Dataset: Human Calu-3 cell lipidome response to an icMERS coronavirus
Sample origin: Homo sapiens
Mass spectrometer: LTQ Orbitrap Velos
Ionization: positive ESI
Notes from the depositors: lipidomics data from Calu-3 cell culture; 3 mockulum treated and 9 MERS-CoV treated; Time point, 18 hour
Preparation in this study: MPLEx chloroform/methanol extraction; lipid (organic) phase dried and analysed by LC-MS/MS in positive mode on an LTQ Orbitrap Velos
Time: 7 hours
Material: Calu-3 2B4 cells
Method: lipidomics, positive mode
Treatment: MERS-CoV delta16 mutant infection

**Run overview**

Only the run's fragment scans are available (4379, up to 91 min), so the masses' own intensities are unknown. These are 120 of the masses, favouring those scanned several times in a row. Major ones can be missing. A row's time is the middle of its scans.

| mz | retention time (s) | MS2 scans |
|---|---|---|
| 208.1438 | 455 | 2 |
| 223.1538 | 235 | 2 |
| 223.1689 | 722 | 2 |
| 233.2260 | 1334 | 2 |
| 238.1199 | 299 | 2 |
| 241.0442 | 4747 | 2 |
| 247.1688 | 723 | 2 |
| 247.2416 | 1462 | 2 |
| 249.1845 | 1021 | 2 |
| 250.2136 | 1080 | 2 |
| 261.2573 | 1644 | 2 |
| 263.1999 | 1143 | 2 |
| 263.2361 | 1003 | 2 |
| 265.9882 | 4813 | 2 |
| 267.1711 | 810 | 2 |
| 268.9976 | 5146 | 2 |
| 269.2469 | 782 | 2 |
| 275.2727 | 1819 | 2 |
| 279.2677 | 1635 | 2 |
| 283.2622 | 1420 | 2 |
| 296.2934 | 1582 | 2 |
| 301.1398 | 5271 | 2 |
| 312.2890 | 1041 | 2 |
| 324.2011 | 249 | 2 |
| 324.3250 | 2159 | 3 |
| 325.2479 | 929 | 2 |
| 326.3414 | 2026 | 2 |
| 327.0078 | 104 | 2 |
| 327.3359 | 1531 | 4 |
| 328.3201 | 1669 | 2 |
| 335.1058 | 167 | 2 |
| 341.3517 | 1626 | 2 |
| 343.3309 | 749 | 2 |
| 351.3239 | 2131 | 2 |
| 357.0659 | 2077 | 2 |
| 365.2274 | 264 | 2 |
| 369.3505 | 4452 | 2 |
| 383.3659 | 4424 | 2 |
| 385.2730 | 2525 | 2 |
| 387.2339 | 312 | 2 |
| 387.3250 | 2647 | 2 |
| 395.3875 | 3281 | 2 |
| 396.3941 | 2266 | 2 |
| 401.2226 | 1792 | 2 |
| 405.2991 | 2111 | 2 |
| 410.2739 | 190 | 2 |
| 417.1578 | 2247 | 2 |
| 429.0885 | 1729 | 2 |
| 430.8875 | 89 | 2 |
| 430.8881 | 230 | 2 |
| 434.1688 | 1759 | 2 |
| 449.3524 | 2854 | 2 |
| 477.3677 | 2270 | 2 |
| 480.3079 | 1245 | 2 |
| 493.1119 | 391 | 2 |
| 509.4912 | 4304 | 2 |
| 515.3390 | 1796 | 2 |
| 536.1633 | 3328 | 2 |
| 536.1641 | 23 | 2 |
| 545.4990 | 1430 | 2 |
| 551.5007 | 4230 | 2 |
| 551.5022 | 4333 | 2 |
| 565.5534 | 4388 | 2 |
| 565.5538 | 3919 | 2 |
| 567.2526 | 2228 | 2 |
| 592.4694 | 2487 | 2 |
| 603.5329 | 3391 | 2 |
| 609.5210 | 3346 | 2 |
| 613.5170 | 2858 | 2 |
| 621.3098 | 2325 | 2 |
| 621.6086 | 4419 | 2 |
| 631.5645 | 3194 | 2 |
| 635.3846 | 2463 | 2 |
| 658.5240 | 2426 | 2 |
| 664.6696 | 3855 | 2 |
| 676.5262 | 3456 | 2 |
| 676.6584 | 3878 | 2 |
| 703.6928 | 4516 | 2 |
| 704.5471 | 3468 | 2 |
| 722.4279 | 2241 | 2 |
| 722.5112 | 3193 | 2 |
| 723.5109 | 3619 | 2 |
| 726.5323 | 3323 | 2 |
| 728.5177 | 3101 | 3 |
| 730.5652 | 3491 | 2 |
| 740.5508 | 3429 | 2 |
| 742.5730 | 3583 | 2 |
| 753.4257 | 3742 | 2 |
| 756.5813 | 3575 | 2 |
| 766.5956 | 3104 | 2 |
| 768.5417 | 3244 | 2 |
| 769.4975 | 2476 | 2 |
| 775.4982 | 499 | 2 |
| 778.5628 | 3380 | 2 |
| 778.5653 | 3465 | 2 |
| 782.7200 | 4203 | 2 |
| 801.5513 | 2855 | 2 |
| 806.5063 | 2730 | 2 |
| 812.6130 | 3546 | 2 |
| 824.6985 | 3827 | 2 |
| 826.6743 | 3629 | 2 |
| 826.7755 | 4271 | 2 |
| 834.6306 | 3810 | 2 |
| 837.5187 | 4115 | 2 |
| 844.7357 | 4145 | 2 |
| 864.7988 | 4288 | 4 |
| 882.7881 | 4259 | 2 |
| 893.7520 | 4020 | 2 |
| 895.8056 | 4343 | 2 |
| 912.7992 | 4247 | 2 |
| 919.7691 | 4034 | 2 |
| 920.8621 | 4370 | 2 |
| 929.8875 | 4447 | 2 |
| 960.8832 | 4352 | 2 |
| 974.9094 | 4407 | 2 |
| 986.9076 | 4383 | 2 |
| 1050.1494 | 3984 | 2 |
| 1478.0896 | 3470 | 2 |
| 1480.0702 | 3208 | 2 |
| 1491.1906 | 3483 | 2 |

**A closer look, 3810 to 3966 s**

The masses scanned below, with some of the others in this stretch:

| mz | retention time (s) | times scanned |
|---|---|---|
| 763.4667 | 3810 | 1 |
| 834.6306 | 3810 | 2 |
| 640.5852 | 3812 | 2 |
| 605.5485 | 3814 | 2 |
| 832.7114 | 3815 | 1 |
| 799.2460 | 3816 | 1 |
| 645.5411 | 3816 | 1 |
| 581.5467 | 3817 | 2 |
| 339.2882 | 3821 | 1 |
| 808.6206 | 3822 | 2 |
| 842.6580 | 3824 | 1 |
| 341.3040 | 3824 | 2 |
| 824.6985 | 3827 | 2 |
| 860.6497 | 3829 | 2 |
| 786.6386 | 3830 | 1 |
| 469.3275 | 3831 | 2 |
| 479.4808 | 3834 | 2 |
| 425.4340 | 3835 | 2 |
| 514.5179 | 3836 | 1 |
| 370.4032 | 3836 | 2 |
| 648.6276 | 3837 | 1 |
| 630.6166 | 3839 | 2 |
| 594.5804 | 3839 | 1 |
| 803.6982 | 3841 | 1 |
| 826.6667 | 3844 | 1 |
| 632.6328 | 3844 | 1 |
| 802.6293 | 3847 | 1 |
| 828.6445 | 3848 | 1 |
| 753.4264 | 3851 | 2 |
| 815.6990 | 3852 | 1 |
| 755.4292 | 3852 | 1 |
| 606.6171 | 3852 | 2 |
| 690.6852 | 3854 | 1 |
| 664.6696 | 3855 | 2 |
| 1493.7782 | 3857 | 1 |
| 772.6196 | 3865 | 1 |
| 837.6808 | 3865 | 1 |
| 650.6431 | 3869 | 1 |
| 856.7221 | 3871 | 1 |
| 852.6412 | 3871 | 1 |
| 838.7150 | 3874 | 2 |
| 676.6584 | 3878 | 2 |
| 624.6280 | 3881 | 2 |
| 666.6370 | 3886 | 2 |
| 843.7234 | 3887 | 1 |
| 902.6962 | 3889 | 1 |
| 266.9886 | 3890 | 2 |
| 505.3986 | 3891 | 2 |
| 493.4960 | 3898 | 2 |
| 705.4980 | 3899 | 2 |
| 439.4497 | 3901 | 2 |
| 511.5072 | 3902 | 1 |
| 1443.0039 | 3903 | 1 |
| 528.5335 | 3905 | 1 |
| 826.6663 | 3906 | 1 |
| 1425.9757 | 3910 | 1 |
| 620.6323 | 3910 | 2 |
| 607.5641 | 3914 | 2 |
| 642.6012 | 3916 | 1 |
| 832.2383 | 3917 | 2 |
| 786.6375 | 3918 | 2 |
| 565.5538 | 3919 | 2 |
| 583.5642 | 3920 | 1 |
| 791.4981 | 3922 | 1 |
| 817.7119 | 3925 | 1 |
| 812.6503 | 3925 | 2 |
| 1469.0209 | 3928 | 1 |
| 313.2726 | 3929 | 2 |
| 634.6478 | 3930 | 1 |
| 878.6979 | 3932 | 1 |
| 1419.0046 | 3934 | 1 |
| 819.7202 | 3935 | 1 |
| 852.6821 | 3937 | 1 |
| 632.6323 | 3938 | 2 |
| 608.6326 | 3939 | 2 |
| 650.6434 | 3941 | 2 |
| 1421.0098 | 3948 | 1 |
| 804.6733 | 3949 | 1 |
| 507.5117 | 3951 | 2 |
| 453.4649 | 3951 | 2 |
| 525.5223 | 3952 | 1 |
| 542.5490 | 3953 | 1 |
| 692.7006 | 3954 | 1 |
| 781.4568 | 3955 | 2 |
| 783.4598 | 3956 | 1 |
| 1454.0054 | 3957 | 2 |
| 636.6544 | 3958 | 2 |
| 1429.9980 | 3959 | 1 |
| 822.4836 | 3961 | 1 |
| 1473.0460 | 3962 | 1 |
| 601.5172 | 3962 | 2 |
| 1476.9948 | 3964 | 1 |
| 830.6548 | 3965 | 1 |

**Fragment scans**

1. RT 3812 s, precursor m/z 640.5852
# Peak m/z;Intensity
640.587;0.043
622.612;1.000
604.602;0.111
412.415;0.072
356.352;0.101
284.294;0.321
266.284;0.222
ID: Ion formula C39H78NO5+; adduct and structure open. Much of the strong signal is not assigned to this ion.

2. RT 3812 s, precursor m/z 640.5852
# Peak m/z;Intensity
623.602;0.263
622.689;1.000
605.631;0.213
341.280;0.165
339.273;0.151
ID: Ion formula probably C39H78NO5+. This scan alone may not settle the call. Much of the strong signal is not assigned to this ion.

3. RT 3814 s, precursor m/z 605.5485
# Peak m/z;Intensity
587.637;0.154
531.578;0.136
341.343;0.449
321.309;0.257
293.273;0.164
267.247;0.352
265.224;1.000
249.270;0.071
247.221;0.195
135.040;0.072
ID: Ion formula C39H73O4+; adduct and structure open. This scan alone may not settle the call.

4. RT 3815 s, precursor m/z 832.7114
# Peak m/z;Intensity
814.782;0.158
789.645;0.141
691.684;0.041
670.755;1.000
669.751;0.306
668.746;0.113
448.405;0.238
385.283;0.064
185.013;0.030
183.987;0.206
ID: Ion formula probably C48H96NO9+. What was isolated is the M+2 isotope of that ion.

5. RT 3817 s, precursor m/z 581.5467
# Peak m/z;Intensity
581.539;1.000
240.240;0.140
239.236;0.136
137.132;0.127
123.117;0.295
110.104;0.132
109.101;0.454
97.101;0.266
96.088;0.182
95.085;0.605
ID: Low-mass fragments fit 137.132 C10H17+, 123.117 C9H15+, 109.101 C8H13+, 97.101 C7H13+, 95.085 C7H11+. Formula candidates: C37H73O4+ 0.23.

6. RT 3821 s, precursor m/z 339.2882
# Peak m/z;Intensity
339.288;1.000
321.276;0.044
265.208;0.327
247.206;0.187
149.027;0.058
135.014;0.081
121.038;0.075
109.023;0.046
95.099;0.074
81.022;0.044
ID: Ion formula probably C21H39O3+. This scan alone may not settle the call.

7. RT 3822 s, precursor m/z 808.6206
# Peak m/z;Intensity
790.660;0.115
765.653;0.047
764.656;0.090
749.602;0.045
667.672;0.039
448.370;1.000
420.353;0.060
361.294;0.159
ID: Ion formula C47H87NO7P+; adduct and structure open. Class: Glycerophospholipids. This scan alone may not settle the call.

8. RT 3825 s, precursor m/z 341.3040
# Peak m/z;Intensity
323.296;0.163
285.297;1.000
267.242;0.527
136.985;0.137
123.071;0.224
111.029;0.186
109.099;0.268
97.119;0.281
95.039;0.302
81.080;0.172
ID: Ion formula C21H41O3+; adduct and structure open. This scan alone may not settle the call.

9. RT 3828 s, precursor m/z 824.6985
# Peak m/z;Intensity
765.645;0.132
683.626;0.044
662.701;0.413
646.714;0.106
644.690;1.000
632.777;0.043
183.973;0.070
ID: Ion formula probably C49H94NO8+. This scan alone may not settle the call.

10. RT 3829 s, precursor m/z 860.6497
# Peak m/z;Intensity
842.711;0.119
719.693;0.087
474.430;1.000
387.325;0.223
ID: Ion formula C51H91NO7P+; adduct and structure open. This scan alone may not settle the call.

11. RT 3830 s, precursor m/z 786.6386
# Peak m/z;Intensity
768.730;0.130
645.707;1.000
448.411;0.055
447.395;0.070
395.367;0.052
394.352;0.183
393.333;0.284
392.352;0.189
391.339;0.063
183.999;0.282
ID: Ion formula probably C45H89NO7P+. This scan alone may not settle the call. Much of the strong signal is not assigned to this ion.

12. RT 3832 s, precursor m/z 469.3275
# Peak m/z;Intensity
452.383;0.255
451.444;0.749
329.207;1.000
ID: Ion formula probably C28H46NaO4+.

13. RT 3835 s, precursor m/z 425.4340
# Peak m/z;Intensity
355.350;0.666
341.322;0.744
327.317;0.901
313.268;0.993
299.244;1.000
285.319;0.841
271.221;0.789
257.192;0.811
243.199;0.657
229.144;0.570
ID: Ion formula probably C28H57O2+. Much of the strong signal is not assigned to this ion.

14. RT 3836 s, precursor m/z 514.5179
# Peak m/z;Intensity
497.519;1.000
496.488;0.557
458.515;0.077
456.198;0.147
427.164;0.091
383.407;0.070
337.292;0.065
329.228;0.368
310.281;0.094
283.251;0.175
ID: Ion formula probably C32H68NO3+. This scan alone may not settle the call.

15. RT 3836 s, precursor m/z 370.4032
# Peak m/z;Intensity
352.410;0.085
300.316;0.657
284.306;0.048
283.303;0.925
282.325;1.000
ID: Ion formula C24H52NO+; adduct and structure open. This scan alone may not settle the call.

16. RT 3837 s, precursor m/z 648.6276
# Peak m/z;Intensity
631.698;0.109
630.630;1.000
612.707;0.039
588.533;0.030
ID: Ion formula C42H82NO3+; adduct and structure open. This scan alone may not settle the call. Much of the strong signal is not assigned to this ion.

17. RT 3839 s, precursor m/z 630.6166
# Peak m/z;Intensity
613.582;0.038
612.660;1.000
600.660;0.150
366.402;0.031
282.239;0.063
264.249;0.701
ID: Ion formula C42H80NO2+; adduct and structure open. This scan alone may not settle the call. Much of the strong signal is not assigned to this ion.

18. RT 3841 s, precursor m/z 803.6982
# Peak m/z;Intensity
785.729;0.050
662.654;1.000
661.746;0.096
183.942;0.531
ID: Likely the lipid PE-Cer 44:0;O2 (C46H95N2O6P, [M+H]+). This scan alone may not settle the call.

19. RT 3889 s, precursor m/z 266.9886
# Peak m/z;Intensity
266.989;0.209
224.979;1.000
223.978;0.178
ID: Likely inorganic or metal-containing ion.

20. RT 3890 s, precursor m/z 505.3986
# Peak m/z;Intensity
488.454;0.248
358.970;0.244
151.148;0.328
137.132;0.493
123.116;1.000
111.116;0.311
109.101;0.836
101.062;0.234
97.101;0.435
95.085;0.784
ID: Ion formula probably C30H53N2O4+. This scan alone may not settle the call.

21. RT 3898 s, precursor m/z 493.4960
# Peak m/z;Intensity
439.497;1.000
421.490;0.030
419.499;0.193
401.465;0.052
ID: Ion formula probably C33H65O2+. This scan alone may not settle the call. Much of the strong signal is not assigned to this ion.

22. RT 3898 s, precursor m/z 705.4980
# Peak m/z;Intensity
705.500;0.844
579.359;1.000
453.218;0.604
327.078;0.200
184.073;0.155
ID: Ion formula probably C45H70O4P+. This scan alone may not settle the call.
Chance of each structure for C45H69O4P [M+H]+: tris(4-nonylphenyl) phosphate, CCCCCCCCCc1ccc(OP(=O)(Oc2ccc(CCCCCCCCC)cc2)Oc2ccc(CCCCCCCCC)cc2)cc1, p=5% | tris(2-nonylphenyl) phosphate, CCCCCCCCCc1ccccc1OP(=O)(Oc1ccccc1CCCCCCCCC)Oc1ccccc1CCCCCCCCC, p=5% | none of these, p=90%

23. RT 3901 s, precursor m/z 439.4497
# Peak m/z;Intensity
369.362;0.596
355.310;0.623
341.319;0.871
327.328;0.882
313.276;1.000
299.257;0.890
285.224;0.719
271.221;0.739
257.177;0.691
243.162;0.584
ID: Ion formula C29H59O2+; adduct and structure open. This scan alone may not settle the call. Much of the strong signal is not assigned to this ion.

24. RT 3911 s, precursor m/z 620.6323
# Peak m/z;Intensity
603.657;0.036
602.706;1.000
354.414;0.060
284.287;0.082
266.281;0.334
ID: Ion formula C41H82NO2+; adduct and structure open. This scan alone may not settle the call. Much of the strong signal is not assigned to this ion.

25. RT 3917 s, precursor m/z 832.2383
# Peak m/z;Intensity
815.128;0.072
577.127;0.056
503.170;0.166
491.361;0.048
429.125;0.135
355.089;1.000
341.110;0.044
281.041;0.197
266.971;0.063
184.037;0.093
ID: Likely siloxane background ion. This scan alone may not settle the call.

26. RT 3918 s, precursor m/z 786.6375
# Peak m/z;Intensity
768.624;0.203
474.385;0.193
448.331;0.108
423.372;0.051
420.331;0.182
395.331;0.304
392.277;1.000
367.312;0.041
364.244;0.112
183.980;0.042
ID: Ion formula C45H89NO7P+; adduct and structure open. This scan alone may not settle the call.

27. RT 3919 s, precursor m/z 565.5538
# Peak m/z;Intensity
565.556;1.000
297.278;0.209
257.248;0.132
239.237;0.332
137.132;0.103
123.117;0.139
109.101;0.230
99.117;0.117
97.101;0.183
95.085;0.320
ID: Ion formula probably C37H73O3+. This ion alone may not settle the call.

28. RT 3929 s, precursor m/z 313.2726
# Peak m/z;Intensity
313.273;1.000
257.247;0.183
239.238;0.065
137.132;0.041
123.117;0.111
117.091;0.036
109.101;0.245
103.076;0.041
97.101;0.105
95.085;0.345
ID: Likely the lipid MG 16:0 (C19H38O4, [M+H-H2O]+).

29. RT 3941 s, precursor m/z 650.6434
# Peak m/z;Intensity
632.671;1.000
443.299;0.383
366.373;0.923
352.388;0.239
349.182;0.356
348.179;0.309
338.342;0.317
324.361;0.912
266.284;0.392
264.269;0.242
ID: Ion formula C42H84NO3+; adduct and structure open. Class: Sphingolipids.

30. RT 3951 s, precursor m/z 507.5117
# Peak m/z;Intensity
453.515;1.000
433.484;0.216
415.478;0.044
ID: Ion formula probably C34H67O2+. This scan alone may not settle the call. Much of the strong signal is not assigned to this ion.

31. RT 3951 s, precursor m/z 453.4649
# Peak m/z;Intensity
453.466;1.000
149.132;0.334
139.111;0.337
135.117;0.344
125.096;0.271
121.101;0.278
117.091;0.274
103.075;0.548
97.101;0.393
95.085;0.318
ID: [M+H]+ of C30H60O2; a weak lead is methyl nonacosanoate, CCCCCCCCCCCCCCCCCCCCCCCCCCCCC(=O)OC or something close to it. Class: Fatty Acyls.
Chance of each structure for C30H60O2 [M+H]+: methyl nonacosanoate, CCCCCCCCCCCCCCCCCCCCCCCCCCCCC(=O)OC, p=37% | ethyl octacosanoate, CCCCCCCCCCCCCCCCCCCCCCCCCCCC(=O)OCC, p=6% | Octyl docosanoate, CCCCCCCCCCCCCCCCCCCCCC(=O)OCCCCCCCC, p=4% | none of these, p=53%

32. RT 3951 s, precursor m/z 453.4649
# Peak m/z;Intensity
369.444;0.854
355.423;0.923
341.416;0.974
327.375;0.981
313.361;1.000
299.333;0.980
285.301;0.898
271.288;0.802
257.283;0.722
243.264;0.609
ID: Ion formula probably C30H61O2+. Much of the strong signal is not assigned to this ion.

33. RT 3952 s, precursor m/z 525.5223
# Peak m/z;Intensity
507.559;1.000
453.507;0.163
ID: Ion formula probably C34H69O3+. This ion alone may not settle the call. Much of the strong signal is not assigned to this ion.

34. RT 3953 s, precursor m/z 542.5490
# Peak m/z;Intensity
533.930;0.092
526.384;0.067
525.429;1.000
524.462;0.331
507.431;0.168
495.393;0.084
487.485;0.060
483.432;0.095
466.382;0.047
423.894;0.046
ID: Ion formula probably C34H72NO3+. This scan alone may not settle the call. Much of the strong signal is not assigned to this ion.

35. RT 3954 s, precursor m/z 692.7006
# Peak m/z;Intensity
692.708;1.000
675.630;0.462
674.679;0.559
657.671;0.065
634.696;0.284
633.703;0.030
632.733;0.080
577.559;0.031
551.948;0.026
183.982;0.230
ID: Likely inorganic or metal-containing ion.

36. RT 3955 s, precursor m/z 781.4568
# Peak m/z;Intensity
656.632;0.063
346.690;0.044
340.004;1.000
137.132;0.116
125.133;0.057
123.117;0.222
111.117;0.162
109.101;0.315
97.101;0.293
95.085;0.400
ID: Low-mass fragments fit 123.117 C9H15+, 111.117 C8H15+, 109.101 C8H13+, 97.101 C7H13+, 95.085 C7H11+.

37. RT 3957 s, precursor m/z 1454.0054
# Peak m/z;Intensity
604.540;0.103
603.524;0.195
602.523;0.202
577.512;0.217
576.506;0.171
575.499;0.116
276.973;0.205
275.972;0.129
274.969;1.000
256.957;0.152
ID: Ion formula probably C81H147O17P2+. This ion alone may not settle the call.

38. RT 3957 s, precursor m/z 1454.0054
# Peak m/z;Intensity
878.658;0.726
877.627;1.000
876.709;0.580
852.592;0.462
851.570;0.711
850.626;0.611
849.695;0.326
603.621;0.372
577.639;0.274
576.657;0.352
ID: Ion formula probably C81H147O17P2+. This ion alone may not settle the call. Much of the strong signal is not assigned to this ion.

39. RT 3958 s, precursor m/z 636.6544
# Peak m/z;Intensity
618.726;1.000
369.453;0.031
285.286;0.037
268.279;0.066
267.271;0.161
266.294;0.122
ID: Likely inorganic or metal-containing ion.

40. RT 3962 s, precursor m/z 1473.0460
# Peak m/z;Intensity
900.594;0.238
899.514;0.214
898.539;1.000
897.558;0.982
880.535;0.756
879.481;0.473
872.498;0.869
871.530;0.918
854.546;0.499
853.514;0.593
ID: Ion formula probably C81H152NO17P2+. This scan alone may not settle the call. Much of the strong signal is not assigned to this ion.

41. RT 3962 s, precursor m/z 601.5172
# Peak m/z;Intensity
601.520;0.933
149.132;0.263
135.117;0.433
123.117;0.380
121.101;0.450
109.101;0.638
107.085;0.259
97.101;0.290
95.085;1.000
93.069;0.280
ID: C39H69O4+; most likely C39H70O5 as [M+H-H2O]+. No structure assigned.

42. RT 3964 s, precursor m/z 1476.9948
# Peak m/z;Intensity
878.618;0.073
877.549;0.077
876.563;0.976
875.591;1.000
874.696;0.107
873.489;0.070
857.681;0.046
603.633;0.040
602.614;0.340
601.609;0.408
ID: Ion formula probably C81H146NaO17P2+. What was isolated is the M+1 isotope of that ion.

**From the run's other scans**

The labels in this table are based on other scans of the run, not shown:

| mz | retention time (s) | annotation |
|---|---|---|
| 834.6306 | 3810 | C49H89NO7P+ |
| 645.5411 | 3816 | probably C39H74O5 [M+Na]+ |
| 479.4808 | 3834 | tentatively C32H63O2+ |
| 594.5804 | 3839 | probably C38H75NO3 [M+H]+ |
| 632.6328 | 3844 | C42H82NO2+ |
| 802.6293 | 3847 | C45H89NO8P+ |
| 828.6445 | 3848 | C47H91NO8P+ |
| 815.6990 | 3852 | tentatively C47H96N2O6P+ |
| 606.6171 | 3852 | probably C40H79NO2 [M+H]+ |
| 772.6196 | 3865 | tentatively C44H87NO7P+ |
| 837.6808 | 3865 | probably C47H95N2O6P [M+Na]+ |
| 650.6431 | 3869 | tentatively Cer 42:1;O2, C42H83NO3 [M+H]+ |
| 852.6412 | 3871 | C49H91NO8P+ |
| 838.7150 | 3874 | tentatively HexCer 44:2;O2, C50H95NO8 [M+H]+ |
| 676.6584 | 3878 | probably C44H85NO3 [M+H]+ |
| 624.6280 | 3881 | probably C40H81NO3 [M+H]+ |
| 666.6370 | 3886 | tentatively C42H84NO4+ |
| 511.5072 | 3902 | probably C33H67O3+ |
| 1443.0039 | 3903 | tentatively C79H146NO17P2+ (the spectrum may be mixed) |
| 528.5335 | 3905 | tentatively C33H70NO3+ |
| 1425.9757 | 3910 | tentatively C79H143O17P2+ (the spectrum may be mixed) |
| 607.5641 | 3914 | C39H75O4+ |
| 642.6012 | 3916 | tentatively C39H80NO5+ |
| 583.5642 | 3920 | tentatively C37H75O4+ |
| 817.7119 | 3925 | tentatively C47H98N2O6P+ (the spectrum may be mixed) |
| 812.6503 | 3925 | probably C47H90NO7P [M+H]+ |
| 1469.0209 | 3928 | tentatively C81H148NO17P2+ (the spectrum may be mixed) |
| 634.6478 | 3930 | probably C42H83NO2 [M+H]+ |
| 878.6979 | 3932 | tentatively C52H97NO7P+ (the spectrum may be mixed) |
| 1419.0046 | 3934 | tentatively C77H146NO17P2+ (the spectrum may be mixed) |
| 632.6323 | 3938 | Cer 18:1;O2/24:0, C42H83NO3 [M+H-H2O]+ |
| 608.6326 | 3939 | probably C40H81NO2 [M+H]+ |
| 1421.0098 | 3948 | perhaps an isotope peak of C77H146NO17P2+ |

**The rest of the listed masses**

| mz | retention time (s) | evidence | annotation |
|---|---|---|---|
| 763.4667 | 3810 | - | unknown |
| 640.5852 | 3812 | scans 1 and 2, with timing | probably [M+NH4]+ of the molecule that gives 645.5411 (C39H74O5) |
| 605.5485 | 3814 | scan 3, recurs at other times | probably C39H73O4+ (perhaps background, or a peak's tail) |
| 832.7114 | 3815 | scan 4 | perhaps an isotope peak of C48H96NO9+ |
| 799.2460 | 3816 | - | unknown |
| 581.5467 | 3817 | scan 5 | unknown |
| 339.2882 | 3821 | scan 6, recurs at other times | tentatively C21H39O3+ (perhaps background, or a peak's tail) |
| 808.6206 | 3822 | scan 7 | probably C47H87NO7P+ |
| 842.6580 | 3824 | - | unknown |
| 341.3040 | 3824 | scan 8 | probably C21H41O3+ |
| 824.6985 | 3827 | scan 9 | tentatively C49H94NO8+ |
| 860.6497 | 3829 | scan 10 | probably C51H91NO7P+ |
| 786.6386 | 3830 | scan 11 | tentatively C45H89NO7P+ (the spectrum may be mixed) |
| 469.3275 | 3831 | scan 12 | tentatively C28H46NaO4+ |
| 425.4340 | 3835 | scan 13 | tentatively C28H57O2+ (the spectrum may be mixed) |
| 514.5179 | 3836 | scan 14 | tentatively C32H68NO3+ |
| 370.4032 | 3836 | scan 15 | probably C24H52NO+ |
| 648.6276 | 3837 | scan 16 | probably C42H82NO3+ (the spectrum may be mixed) |
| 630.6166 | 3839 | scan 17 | probably C42H80NO2+ (the spectrum may be mixed) |
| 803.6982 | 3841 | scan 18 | likely PE-Cer 44:0;O2, C46H95N2O6P [M+H]+ |
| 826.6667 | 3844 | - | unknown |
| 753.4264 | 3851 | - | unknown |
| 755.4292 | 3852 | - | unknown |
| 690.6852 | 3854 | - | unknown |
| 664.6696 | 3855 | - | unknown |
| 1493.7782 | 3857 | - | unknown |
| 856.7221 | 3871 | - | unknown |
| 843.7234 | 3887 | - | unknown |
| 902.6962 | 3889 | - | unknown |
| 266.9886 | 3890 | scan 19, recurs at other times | probably an inorganic or metal-containing ion (perhaps background, or a peak's tail) |
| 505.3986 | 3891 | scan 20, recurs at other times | tentatively C30H53N2O4+ (perhaps background, or a peak's tail) |
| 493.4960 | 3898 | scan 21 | tentatively C33H65O2+ (the spectrum may be mixed) |
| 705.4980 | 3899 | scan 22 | tentatively C45H70O4P+ |
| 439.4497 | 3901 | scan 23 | probably C29H59O2+ (the spectrum may be mixed) |
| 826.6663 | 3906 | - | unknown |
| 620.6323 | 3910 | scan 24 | probably C41H82NO2+ (the spectrum may be mixed) |
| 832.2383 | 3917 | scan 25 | probably a siloxane background ion |
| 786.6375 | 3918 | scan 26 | probably C45H89NO7P+ |
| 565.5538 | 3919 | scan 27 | tentatively C37H73O3+ |
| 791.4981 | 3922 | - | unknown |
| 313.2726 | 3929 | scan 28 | likely MG 16:0, C19H38O4 [M+H-H2O]+ |
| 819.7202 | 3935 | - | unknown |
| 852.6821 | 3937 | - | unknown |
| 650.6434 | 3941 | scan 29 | C42H84NO3+ |
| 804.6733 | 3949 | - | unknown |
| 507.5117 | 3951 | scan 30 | tentatively C34H67O2+ (the spectrum may be mixed) |
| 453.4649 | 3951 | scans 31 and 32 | tentatively methyl nonacosanoate or an isomer, C30H60O2 [M+H]+ |
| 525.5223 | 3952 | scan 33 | tentatively C34H69O3+ (the spectrum may be mixed) |
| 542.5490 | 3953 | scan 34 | tentatively C34H72NO3+ (the spectrum may be mixed) |
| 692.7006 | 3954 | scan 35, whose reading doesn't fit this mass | unknown |
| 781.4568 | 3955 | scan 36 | unknown |
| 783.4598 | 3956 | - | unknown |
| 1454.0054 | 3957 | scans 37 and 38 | tentatively C81H147O17P2+ |
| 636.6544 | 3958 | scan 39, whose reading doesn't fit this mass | unknown |
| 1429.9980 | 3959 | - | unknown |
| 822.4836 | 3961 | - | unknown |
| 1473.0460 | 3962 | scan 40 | tentatively C81H152NO17P2+ (the spectrum may be mixed) |
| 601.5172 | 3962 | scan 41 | probably C39H70O5 [M+H-H2O]+ |
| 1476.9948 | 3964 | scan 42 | perhaps an isotope peak of C81H146NaO17P2+ |
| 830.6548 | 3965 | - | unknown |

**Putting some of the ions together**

- At 3816 s, 2 masses probably come from one molecule, C39H74O5: 645.5411 [M+Na]+ and 640.5852 [M+NH4]+.